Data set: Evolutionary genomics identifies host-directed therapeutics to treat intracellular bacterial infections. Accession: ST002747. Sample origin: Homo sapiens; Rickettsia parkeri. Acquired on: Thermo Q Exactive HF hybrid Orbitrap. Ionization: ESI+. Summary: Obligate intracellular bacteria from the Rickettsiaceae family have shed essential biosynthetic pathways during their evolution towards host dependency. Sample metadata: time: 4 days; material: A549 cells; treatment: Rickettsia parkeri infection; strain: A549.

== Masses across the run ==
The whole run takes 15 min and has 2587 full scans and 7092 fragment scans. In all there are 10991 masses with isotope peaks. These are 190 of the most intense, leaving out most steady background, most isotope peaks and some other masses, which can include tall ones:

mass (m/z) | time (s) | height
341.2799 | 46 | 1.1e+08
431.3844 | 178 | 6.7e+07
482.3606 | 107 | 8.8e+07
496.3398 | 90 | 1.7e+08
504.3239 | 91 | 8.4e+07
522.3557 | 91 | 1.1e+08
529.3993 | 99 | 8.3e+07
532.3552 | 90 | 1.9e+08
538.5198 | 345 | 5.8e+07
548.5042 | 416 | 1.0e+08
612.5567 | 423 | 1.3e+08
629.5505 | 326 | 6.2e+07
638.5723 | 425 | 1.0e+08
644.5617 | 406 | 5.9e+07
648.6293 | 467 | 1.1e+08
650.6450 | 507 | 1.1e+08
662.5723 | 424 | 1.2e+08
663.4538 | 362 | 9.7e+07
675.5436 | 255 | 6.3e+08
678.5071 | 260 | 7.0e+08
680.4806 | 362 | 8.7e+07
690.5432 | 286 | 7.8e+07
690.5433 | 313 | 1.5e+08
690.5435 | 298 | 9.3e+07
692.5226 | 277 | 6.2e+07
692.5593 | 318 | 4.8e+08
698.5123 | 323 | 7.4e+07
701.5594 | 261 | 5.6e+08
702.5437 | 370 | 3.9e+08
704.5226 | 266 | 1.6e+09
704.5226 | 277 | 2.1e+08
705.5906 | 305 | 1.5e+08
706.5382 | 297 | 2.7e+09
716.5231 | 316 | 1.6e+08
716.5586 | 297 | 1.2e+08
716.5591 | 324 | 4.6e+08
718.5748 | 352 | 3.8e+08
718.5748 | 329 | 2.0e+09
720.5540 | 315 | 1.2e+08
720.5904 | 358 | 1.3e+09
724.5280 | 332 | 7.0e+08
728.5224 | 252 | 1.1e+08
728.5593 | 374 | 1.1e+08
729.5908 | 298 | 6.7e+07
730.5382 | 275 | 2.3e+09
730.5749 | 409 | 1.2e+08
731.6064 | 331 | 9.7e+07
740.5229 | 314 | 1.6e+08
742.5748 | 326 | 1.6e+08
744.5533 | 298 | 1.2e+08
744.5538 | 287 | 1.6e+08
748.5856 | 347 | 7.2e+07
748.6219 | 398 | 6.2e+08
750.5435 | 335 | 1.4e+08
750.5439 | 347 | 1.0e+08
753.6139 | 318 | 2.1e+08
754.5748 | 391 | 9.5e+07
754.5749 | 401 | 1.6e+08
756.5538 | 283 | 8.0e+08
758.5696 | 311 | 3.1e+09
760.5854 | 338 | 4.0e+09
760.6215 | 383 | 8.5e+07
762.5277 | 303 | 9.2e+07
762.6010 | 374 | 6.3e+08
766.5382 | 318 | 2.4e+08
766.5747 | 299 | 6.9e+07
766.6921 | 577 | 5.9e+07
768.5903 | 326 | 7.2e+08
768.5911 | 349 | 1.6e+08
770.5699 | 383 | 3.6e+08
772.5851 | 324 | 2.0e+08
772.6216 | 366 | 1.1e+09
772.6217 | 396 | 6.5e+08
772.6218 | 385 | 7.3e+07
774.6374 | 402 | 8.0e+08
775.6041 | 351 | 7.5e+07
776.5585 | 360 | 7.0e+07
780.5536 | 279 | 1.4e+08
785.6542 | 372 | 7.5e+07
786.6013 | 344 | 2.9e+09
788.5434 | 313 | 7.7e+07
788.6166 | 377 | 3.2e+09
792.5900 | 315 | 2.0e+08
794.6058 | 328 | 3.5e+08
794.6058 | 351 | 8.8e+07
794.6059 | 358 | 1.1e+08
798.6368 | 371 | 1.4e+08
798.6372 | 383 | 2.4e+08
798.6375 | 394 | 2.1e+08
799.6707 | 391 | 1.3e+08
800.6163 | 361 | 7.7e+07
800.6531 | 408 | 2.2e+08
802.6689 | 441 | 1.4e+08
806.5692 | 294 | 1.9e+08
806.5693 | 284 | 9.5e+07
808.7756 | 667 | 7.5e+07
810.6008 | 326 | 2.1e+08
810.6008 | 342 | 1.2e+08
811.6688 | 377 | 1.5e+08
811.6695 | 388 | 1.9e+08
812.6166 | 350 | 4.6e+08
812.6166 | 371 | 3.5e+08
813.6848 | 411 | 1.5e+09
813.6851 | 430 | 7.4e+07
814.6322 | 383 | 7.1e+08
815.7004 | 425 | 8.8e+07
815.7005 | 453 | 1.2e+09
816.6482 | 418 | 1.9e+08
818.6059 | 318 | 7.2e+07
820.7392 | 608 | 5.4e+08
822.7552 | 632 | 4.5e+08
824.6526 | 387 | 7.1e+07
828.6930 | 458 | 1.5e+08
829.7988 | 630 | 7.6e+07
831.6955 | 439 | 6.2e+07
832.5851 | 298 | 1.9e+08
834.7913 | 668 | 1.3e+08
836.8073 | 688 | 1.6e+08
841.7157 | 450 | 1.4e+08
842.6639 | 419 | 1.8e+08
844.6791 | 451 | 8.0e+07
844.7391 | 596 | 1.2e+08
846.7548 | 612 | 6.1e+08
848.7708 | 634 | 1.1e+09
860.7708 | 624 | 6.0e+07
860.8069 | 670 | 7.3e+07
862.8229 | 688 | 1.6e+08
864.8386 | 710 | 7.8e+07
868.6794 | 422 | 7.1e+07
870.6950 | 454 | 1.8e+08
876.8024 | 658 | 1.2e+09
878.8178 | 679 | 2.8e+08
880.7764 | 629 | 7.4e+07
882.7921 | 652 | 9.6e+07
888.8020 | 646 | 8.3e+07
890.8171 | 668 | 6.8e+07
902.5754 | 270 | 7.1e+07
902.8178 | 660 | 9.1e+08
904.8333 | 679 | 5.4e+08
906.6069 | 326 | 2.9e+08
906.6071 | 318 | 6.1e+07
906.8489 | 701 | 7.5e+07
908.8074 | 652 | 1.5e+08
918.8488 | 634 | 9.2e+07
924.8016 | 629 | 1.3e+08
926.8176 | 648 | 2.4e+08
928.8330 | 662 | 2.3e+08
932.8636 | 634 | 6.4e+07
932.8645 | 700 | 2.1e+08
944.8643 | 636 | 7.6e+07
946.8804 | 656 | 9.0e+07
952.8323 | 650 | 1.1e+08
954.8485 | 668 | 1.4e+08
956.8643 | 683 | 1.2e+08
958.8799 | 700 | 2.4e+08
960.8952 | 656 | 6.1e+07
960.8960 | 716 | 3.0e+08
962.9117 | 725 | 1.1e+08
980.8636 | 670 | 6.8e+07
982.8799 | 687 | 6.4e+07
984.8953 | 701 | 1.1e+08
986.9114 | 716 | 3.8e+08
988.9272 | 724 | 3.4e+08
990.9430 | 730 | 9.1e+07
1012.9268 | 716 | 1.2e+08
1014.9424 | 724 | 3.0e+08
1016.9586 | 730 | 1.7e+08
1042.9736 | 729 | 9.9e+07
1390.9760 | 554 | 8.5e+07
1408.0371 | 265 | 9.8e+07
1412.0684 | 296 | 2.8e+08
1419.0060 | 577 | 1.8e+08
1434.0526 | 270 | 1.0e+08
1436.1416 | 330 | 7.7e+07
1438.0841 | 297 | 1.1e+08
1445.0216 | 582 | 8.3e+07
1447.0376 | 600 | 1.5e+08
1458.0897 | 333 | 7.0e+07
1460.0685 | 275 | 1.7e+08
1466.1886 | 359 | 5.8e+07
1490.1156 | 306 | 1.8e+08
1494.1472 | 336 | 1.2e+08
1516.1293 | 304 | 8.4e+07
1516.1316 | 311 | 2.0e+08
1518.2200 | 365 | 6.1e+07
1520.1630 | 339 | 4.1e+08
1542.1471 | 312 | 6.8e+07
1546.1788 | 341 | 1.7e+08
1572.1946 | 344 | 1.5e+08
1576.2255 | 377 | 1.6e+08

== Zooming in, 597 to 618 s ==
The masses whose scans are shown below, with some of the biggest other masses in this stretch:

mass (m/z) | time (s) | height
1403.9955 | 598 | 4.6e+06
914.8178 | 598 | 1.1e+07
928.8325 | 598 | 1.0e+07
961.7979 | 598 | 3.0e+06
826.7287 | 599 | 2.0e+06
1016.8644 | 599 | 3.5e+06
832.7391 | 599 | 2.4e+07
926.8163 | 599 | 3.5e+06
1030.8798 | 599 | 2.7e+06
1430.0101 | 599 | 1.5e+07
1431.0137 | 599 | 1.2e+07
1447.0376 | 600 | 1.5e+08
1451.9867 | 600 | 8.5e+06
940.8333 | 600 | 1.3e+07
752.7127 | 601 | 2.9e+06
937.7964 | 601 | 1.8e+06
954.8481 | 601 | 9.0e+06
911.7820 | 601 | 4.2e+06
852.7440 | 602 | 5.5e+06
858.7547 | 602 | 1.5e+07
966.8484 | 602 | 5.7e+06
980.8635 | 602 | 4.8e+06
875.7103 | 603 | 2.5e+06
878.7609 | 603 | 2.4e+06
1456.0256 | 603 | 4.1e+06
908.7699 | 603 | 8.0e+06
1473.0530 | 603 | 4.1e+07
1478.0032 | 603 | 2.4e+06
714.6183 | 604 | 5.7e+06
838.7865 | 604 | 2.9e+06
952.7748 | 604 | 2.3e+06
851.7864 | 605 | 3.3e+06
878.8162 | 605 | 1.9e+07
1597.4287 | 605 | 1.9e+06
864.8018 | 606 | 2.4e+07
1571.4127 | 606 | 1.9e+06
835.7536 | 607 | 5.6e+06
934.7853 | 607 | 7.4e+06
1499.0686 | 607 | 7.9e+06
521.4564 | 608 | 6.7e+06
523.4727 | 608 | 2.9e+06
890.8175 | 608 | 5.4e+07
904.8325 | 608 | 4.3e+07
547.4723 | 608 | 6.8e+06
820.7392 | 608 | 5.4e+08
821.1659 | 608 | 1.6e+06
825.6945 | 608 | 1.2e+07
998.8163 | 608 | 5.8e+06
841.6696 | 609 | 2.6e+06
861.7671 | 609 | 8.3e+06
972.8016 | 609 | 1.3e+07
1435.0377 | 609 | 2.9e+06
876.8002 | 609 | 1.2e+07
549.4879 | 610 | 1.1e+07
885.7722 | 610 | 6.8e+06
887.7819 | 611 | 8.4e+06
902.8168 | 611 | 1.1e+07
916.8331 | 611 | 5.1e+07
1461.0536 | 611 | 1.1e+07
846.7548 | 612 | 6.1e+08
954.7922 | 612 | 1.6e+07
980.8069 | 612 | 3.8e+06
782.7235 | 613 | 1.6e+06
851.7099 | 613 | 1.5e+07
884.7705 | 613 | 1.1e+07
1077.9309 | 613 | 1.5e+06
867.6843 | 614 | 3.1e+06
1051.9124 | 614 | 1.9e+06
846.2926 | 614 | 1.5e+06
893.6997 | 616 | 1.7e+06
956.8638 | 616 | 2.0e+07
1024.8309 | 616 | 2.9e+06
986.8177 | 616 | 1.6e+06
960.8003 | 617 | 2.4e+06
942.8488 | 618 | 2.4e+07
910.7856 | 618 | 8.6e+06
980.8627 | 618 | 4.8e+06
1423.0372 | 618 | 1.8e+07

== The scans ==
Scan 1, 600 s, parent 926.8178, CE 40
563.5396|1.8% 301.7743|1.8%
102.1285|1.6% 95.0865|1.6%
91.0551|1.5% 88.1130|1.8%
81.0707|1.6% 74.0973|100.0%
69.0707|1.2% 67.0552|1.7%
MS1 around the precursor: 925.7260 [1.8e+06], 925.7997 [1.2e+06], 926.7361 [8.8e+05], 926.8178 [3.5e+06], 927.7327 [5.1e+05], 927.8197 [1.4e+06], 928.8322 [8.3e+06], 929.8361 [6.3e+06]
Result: Composition C59H108NO6+; not identified further. Estimated probability 0.95.

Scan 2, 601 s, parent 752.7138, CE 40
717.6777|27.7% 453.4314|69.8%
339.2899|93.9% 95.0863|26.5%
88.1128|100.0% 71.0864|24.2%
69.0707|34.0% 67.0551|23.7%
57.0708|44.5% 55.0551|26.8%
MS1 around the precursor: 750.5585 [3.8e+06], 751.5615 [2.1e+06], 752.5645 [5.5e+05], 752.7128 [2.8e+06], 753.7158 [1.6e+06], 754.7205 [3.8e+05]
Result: Composition C47H94NO5+; not identified further. Estimated probability 0.99.

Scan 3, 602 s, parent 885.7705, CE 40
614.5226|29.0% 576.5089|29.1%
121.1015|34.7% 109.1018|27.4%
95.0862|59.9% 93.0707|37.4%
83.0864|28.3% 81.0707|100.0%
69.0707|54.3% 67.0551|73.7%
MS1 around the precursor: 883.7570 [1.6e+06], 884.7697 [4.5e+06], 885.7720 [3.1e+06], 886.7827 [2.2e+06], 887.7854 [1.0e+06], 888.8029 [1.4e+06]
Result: Best ion formula, uncertain: C56H102NO6+.

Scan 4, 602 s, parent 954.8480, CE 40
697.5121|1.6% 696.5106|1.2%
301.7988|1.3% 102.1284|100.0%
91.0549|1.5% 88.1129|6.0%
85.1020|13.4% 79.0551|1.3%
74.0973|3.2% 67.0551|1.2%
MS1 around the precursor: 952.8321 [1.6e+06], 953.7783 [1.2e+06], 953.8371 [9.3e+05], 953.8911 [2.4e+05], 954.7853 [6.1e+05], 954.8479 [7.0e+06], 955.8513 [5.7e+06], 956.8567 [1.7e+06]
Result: Best ion formula, uncertain: C61H112NO6+. Estimated probability 0.77.

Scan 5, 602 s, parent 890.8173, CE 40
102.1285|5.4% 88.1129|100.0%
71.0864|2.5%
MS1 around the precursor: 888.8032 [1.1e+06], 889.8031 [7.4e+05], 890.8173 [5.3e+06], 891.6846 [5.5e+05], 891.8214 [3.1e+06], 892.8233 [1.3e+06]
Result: Composition C56H108NO6+; not identified further. Estimated probability 0.91.

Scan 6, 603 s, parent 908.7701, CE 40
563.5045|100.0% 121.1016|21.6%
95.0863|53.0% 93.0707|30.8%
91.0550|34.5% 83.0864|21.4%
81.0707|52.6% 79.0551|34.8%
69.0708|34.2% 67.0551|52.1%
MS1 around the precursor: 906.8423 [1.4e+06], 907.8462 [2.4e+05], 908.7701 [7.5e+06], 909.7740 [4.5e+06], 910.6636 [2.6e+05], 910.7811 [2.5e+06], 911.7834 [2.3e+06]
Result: Peaks explained: 95.0863 C7H11+, 91.0550 C7H7+, 81.0707 C6H9+, 79.0551 C6H7+, 69.0708 C5H9+, 67.0551 C5H7+. Composition C58H102NO6+; not identified further. Estimated probability 1.00.

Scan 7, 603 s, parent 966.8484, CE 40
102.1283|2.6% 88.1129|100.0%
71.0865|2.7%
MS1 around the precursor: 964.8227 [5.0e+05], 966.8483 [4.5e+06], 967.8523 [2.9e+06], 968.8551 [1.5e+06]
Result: Best ion formula, uncertain: C62H112NO6+. Estimated probability 0.83.

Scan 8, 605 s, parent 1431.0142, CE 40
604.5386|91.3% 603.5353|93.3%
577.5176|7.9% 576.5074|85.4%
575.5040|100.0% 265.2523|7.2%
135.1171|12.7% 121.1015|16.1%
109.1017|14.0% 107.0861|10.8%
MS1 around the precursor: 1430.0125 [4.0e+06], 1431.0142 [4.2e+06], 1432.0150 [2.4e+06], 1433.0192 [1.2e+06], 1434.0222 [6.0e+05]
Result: Composition C79H147O17P2+; not identified further. What was isolated is the M+1 isotope of that ion.

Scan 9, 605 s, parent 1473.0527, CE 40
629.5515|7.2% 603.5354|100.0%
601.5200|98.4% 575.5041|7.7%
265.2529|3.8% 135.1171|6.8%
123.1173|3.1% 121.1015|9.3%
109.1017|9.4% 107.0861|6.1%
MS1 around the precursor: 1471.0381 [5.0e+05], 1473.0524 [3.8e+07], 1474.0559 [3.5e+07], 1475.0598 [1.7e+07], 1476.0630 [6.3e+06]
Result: Composition C81H152NO17P2+; not identified further. Much of the strong signal is not assigned to this ion.

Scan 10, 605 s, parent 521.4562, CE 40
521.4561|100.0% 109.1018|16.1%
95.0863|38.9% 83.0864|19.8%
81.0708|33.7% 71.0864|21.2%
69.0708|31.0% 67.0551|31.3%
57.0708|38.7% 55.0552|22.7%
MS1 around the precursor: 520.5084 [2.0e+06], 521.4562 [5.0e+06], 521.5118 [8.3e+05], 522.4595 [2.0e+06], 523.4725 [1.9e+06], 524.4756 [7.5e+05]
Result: Level 4: C33H61O4+.

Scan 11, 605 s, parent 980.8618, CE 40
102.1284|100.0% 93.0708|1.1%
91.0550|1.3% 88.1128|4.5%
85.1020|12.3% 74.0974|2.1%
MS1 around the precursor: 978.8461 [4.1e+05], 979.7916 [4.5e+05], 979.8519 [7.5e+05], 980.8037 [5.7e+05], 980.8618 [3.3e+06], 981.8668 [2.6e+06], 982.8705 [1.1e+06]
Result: Best ion formula, uncertain: C63H114NO6+. Estimated probability 0.81.

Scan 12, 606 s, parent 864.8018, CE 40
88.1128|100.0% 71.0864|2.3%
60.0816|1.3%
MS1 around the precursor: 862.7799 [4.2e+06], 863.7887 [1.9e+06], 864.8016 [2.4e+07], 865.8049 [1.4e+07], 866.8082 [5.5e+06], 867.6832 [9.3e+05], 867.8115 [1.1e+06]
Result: Best ion formula, uncertain: C54H106NO6+. Estimated probability 0.79.

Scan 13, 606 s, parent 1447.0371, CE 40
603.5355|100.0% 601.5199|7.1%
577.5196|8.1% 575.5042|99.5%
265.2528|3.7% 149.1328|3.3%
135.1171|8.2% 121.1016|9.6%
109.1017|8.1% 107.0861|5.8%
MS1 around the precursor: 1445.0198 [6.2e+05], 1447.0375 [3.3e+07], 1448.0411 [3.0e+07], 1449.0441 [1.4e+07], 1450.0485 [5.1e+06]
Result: Composition C79H150NO17P2+; not identified further. Much of the strong signal is not assigned to this ion.

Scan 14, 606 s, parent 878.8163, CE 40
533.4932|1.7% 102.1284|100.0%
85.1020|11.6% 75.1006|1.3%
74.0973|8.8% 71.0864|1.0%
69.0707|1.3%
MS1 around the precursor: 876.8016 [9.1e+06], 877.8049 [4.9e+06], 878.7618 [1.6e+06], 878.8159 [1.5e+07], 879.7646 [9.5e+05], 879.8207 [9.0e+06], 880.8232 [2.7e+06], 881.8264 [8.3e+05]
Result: Best ion formula, uncertain: C55H108NO6+. Estimated probability 0.76.

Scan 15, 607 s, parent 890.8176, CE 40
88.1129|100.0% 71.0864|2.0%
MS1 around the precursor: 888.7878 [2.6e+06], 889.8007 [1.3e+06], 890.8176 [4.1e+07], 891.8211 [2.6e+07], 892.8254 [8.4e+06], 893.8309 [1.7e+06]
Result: Best ion formula, uncertain: C56H108NO6+. Estimated probability 0.83.

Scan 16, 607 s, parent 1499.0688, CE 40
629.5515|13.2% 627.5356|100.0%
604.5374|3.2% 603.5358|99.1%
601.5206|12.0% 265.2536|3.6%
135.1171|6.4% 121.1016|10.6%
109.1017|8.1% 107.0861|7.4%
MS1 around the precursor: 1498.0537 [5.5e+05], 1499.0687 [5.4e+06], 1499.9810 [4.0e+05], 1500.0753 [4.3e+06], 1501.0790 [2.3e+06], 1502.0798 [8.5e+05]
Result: Fragments: 121.1016 C9H13+, 109.1017 C8H13+, 107.0861 C8H11+. Composition C83H154NO17P2+; not identified further. Much of the strong signal is not assigned to this ion.

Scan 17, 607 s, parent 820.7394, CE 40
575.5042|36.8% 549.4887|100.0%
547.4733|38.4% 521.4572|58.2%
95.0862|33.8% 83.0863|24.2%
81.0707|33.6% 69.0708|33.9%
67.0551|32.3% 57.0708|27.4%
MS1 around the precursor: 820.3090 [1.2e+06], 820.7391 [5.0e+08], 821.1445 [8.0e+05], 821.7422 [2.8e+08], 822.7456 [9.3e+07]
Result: Lipid: TG 48:2 (C51H94O6, [M+NH4]+).

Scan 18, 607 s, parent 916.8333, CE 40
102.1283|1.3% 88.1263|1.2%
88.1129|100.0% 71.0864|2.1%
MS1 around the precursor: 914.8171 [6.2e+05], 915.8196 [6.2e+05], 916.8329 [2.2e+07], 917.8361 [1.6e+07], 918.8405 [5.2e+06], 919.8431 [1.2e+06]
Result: Best ion formula, uncertain: C58H110NO6+. Estimated probability 0.83.

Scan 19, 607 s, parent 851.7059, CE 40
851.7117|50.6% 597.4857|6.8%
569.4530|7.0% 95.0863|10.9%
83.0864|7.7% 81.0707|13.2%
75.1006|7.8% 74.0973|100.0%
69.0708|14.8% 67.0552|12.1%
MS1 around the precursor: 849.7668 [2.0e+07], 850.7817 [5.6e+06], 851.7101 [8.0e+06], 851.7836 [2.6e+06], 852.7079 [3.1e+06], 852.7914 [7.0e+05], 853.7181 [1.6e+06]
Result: Assigned product ions: 95.0863 C7H11+, 81.0707 C6H9+, 69.0708 C5H9+, 67.0552 C5H7+. Best ion formula, uncertain: C53H96NaO6+.

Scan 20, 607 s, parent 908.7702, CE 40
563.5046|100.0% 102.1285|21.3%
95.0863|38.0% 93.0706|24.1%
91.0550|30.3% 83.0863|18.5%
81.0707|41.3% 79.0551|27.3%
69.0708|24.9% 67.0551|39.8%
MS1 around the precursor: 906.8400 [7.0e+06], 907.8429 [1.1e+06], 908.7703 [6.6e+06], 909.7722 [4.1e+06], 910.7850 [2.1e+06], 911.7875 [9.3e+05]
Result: Composition C58H102NO6+; not identified further. Estimated probability 1.00.

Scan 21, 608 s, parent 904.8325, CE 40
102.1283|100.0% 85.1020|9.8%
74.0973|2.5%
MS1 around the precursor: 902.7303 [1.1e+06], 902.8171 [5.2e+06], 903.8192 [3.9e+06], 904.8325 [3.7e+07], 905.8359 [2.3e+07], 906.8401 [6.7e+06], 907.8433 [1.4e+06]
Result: Best ion formula, uncertain: C57H110NO6+. Estimated probability 0.86.

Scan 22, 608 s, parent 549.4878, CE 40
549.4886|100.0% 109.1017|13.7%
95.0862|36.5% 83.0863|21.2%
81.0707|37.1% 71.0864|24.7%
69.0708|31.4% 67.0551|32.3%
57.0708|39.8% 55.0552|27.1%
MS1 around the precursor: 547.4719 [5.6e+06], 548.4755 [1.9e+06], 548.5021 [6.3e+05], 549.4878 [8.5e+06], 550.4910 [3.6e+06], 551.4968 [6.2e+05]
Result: Composition C35H65O4+; not identified further. Estimated probability 1.00. Likely class: Glycerolipids.

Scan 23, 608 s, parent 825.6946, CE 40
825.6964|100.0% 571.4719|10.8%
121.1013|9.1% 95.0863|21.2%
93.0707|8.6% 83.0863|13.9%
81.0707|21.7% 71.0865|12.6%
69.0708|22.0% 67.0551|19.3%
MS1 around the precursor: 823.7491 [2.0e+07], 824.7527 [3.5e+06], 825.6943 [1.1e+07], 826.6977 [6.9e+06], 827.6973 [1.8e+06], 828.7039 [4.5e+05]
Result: Comes out with scan 17, and the two masses fit one molecule, C51H94O6, as [M+NH4]+ there and [M+Na]+ here. That would make the ion C51H94NaO6+.

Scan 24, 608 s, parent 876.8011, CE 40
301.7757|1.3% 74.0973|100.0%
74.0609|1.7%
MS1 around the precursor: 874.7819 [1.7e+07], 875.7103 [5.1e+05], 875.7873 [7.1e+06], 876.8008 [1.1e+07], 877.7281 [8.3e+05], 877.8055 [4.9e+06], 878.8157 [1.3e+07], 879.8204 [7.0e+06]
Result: Best ion formula, uncertain: C55H106NO6+. Estimated probability 0.89.

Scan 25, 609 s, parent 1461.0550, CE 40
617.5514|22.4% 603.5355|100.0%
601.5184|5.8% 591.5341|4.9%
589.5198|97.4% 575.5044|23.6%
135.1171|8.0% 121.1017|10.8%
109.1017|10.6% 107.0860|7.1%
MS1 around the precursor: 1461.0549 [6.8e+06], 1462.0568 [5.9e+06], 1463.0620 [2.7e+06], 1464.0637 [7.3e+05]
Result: Low-mass fragments fit 121.1017 C9H13+, 109.1017 C8H13+, 107.0860 C8H11+. No confident formula. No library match.

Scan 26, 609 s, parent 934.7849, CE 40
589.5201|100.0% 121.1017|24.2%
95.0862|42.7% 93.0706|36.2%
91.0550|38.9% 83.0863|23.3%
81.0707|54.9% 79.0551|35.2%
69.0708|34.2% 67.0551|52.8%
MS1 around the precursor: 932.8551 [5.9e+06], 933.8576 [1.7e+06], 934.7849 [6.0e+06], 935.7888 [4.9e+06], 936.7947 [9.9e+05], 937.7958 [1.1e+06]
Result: Assigned ions: 95.0862 C7H11+, 91.0550 C7H7+, 81.0707 C6H9+, 67.0551 C5H7+. Composition C60H104NO6+; not identified further. Estimated probability 0.98. Likely class: Glycerolipids.

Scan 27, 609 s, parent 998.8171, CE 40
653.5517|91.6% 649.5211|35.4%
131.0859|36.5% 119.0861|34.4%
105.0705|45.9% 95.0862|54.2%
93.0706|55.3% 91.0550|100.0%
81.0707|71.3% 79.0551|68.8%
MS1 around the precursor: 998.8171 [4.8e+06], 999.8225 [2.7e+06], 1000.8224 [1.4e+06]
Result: Best ion formula, uncertain: C65H108NO6+.

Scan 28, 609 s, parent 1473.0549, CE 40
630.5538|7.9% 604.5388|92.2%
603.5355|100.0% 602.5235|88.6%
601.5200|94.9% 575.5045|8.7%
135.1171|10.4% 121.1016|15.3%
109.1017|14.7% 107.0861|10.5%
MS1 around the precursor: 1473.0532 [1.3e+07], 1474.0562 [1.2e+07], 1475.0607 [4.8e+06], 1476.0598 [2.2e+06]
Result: Fragments: 135.1171 C10H15+, 121.1016 C9H13+, 109.1017 C8H13+, 107.0861 C8H11+. Composition C81H152NO17P2+; not identified further. Much of the strong signal is not assigned to this ion.

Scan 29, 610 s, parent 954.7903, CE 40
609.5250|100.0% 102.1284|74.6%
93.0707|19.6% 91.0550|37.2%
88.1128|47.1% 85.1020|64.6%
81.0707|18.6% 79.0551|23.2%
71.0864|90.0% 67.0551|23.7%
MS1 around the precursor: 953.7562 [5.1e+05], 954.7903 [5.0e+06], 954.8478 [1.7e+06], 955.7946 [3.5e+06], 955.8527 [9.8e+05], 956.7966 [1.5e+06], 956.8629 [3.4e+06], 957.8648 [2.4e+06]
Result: Best ion formula, uncertain: C58H109KNO6+. This ion alone may not settle the call. Estimated probability 0.82.

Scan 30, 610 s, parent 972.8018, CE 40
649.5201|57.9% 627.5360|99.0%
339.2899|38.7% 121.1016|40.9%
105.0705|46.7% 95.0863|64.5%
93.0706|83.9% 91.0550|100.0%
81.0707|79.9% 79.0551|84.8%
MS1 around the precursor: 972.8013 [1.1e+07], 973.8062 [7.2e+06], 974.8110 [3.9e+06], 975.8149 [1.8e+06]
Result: Composition C63H106NO6+; not identified further. Estimated probability 1.00. Likely class: Glycerolipids.

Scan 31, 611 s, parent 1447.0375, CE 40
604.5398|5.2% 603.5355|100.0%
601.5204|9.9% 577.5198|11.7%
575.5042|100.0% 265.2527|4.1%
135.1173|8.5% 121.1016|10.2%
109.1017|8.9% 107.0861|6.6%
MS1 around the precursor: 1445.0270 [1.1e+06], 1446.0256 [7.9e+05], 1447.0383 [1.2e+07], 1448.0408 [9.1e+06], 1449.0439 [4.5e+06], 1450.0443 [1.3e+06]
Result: Assigned product ions: 135.1173 C10H15+, 121.1016 C9H13+, 109.1017 C8H13+, 107.0861 C8H11+. Composition C79H150NO17P2+; not identified further. Much of the strong signal is not assigned to this ion.

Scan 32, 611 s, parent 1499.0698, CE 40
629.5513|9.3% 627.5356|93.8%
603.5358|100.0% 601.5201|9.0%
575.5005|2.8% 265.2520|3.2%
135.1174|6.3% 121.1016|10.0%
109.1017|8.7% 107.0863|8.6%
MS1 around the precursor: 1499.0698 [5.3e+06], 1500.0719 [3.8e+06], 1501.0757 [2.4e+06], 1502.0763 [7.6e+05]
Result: Peaks explained: 135.1174 C10H15+, 121.1016 C9H13+, 109.1017 C8H13+, 107.0863 C8H11+. Composition C83H154NO17P2+; not identified further. Much of the strong signal is not assigned to this ion.

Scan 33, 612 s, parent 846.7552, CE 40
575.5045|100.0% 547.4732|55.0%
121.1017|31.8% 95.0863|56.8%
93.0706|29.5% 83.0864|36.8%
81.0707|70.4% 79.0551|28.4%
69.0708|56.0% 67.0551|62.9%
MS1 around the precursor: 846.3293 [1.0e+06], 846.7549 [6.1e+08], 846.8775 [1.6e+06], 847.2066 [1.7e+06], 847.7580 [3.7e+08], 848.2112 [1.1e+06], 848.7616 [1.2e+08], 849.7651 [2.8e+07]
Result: Elutes with scan 19, and the two masses fit one molecule, C53H96O6, as [M+Na]+ there and [M+NH4]+ here. Level 3: TG 50:3 | C53H96O6 | [M+NH4]+.

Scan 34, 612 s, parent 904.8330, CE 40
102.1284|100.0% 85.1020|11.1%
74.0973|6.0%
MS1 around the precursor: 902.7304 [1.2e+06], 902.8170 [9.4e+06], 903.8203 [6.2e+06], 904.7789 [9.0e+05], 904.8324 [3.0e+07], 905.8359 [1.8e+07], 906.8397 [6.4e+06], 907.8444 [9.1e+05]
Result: Best ion formula, uncertain: C57H110NO6+. Estimated probability 0.86.

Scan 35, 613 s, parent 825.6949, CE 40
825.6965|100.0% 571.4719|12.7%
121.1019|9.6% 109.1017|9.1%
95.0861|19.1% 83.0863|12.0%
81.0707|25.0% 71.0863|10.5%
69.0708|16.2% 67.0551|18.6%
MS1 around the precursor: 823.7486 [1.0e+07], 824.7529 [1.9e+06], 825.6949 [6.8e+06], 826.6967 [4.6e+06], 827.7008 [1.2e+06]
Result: Appears at about the same time as scan 17, and together they fit one molecule, C51H94O6, as [M+NH4]+ there and [M+Na]+ here. That would make the ion C51H94NaO6+.

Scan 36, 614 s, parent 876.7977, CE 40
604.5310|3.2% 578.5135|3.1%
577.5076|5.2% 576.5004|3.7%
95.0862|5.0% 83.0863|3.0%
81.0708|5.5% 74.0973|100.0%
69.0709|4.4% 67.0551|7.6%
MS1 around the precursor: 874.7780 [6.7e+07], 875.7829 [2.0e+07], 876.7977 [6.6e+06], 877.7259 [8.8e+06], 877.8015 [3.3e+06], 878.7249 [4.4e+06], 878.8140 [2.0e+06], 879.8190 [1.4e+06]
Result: Best ion formula, uncertain: C55H106NO6+. This scan alone may not settle the call. Estimated probability 0.87.

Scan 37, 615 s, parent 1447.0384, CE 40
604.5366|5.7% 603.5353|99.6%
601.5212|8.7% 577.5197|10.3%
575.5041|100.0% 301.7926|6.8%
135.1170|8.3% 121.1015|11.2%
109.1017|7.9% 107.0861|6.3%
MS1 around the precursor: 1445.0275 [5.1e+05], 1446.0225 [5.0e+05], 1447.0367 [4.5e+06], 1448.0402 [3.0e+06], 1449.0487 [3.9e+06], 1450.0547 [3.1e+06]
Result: Composition C79H150NO17P2+; not identified further. Much of the strong signal is not assigned to this ion.

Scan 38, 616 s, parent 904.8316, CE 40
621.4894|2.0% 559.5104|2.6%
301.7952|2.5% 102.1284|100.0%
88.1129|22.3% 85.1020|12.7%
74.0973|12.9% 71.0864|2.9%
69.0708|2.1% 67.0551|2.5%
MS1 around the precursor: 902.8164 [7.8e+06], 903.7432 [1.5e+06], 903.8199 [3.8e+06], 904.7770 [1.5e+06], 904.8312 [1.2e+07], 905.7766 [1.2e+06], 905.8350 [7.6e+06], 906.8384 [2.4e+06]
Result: Best ion formula, uncertain: C57H110NO6+. Estimated probability 0.86.

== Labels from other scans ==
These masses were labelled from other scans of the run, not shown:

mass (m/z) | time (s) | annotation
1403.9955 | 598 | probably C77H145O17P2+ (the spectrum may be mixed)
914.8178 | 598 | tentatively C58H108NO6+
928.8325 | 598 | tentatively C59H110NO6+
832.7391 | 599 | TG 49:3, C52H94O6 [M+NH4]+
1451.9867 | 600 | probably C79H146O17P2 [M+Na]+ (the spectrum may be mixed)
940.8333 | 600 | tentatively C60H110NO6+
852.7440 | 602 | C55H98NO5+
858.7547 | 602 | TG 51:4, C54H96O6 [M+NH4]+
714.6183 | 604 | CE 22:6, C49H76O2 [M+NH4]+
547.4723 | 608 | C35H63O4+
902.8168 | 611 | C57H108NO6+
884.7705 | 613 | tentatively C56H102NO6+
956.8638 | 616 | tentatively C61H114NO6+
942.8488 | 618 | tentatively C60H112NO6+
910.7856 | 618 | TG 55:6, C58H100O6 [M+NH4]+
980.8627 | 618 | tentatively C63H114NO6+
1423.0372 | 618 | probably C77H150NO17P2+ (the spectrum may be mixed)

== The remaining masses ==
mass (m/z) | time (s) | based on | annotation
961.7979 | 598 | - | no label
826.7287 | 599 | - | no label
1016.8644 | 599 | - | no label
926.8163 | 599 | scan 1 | C59H108NO6+
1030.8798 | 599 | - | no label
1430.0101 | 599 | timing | probably [M+H]+ of the molecule that gives 1451.9867 (C79H146O17P2)
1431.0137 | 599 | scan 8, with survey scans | probably an isotope peak of 1430.0101
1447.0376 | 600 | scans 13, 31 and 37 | probably C79H150NO17P2+ (the spectrum may be mixed)
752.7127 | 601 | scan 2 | C47H94NO5+
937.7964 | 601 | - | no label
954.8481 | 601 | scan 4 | tentatively C61H112NO6+
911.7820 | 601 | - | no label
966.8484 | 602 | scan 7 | tentatively C62H112NO6+
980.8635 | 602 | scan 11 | tentatively C63H114NO6+
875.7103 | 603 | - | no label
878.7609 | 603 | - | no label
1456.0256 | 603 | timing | probably [M+H]+ of the molecule that gives 1473.0530 (C81H148O17P2)
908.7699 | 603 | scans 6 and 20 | C58H102NO6+
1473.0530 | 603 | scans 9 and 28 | probably C81H152NO17P2+ (the spectrum may be mixed), which with 1456.0256 and 1478.0032 fits [M+NH4]+ of C81H148O17P2
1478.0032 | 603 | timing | probably [M+Na]+ of the molecule that gives 1473.0530 (C81H148O17P2)
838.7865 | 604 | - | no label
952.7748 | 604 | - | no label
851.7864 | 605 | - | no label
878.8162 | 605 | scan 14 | tentatively C55H108NO6+
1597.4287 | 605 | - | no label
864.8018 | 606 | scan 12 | tentatively C54H106NO6+
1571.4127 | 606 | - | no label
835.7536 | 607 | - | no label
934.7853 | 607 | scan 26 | C60H104NO6+
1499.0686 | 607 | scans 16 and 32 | probably C83H154NO17P2+ (the spectrum may be mixed)
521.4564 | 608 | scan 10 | C33H61O4+
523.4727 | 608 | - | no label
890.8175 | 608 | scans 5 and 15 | C56H108NO6+
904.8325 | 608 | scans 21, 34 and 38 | tentatively C57H110NO6+
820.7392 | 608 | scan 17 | TG 48:2, C51H94O6 [M+NH4]+
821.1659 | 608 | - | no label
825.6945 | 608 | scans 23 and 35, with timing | probably [M+Na]+ of the molecule that gives 820.7392 (TG 48:2)
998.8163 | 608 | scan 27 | tentatively C65H108NO6+
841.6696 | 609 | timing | probably [M+K]+ of the molecule that gives 820.7392 (TG 48:2)
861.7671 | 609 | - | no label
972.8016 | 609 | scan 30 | C63H106NO6+
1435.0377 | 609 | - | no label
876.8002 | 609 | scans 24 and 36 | tentatively C55H106NO6+
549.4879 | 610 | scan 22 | C35H65O4+
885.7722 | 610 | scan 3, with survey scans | probably an isotope peak of 884.7705
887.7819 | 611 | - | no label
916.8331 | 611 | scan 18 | tentatively C58H110NO6+
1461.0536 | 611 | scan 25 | no label
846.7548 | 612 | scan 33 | TG 50:3, C53H96O6 [M+NH4]+
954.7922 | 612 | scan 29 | tentatively C58H109KNO6+
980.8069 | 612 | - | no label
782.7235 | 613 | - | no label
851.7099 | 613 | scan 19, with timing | probably [M+Na]+ of the molecule that gives 846.7548 (TG 50:3)
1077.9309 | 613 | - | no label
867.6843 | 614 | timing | probably [M+K]+ of the molecule that gives 846.7548 (TG 50:3)
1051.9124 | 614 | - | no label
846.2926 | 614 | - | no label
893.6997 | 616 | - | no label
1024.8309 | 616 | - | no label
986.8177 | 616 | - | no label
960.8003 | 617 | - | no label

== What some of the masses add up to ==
- At 600 s, 2 masses probably come from one molecule, C79H146O17P2: 1451.9867 [M+Na]+ and 1430.0101 [M+H]+.
- At 603 s, 3 masses probably come from one molecule, C81H148O17P2: 1473.0530 [M+NH4]+, 1456.0256 [M+H]+ and 1478.0032 [M+Na]+.
- At 608 s, 3 masses probably come from one molecule, TG 48:2 (C51H94O6): 820.7392 [M+NH4]+, 825.6945 [M+Na]+ and 841.6696 [M+K]+.
- At 612 s, 3 masses probably come from one molecule, TG 50:3 (C53H96O6): 846.7548 [M+NH4]+, 851.7099 [M+Na]+ and 867.6843 [M+K]+.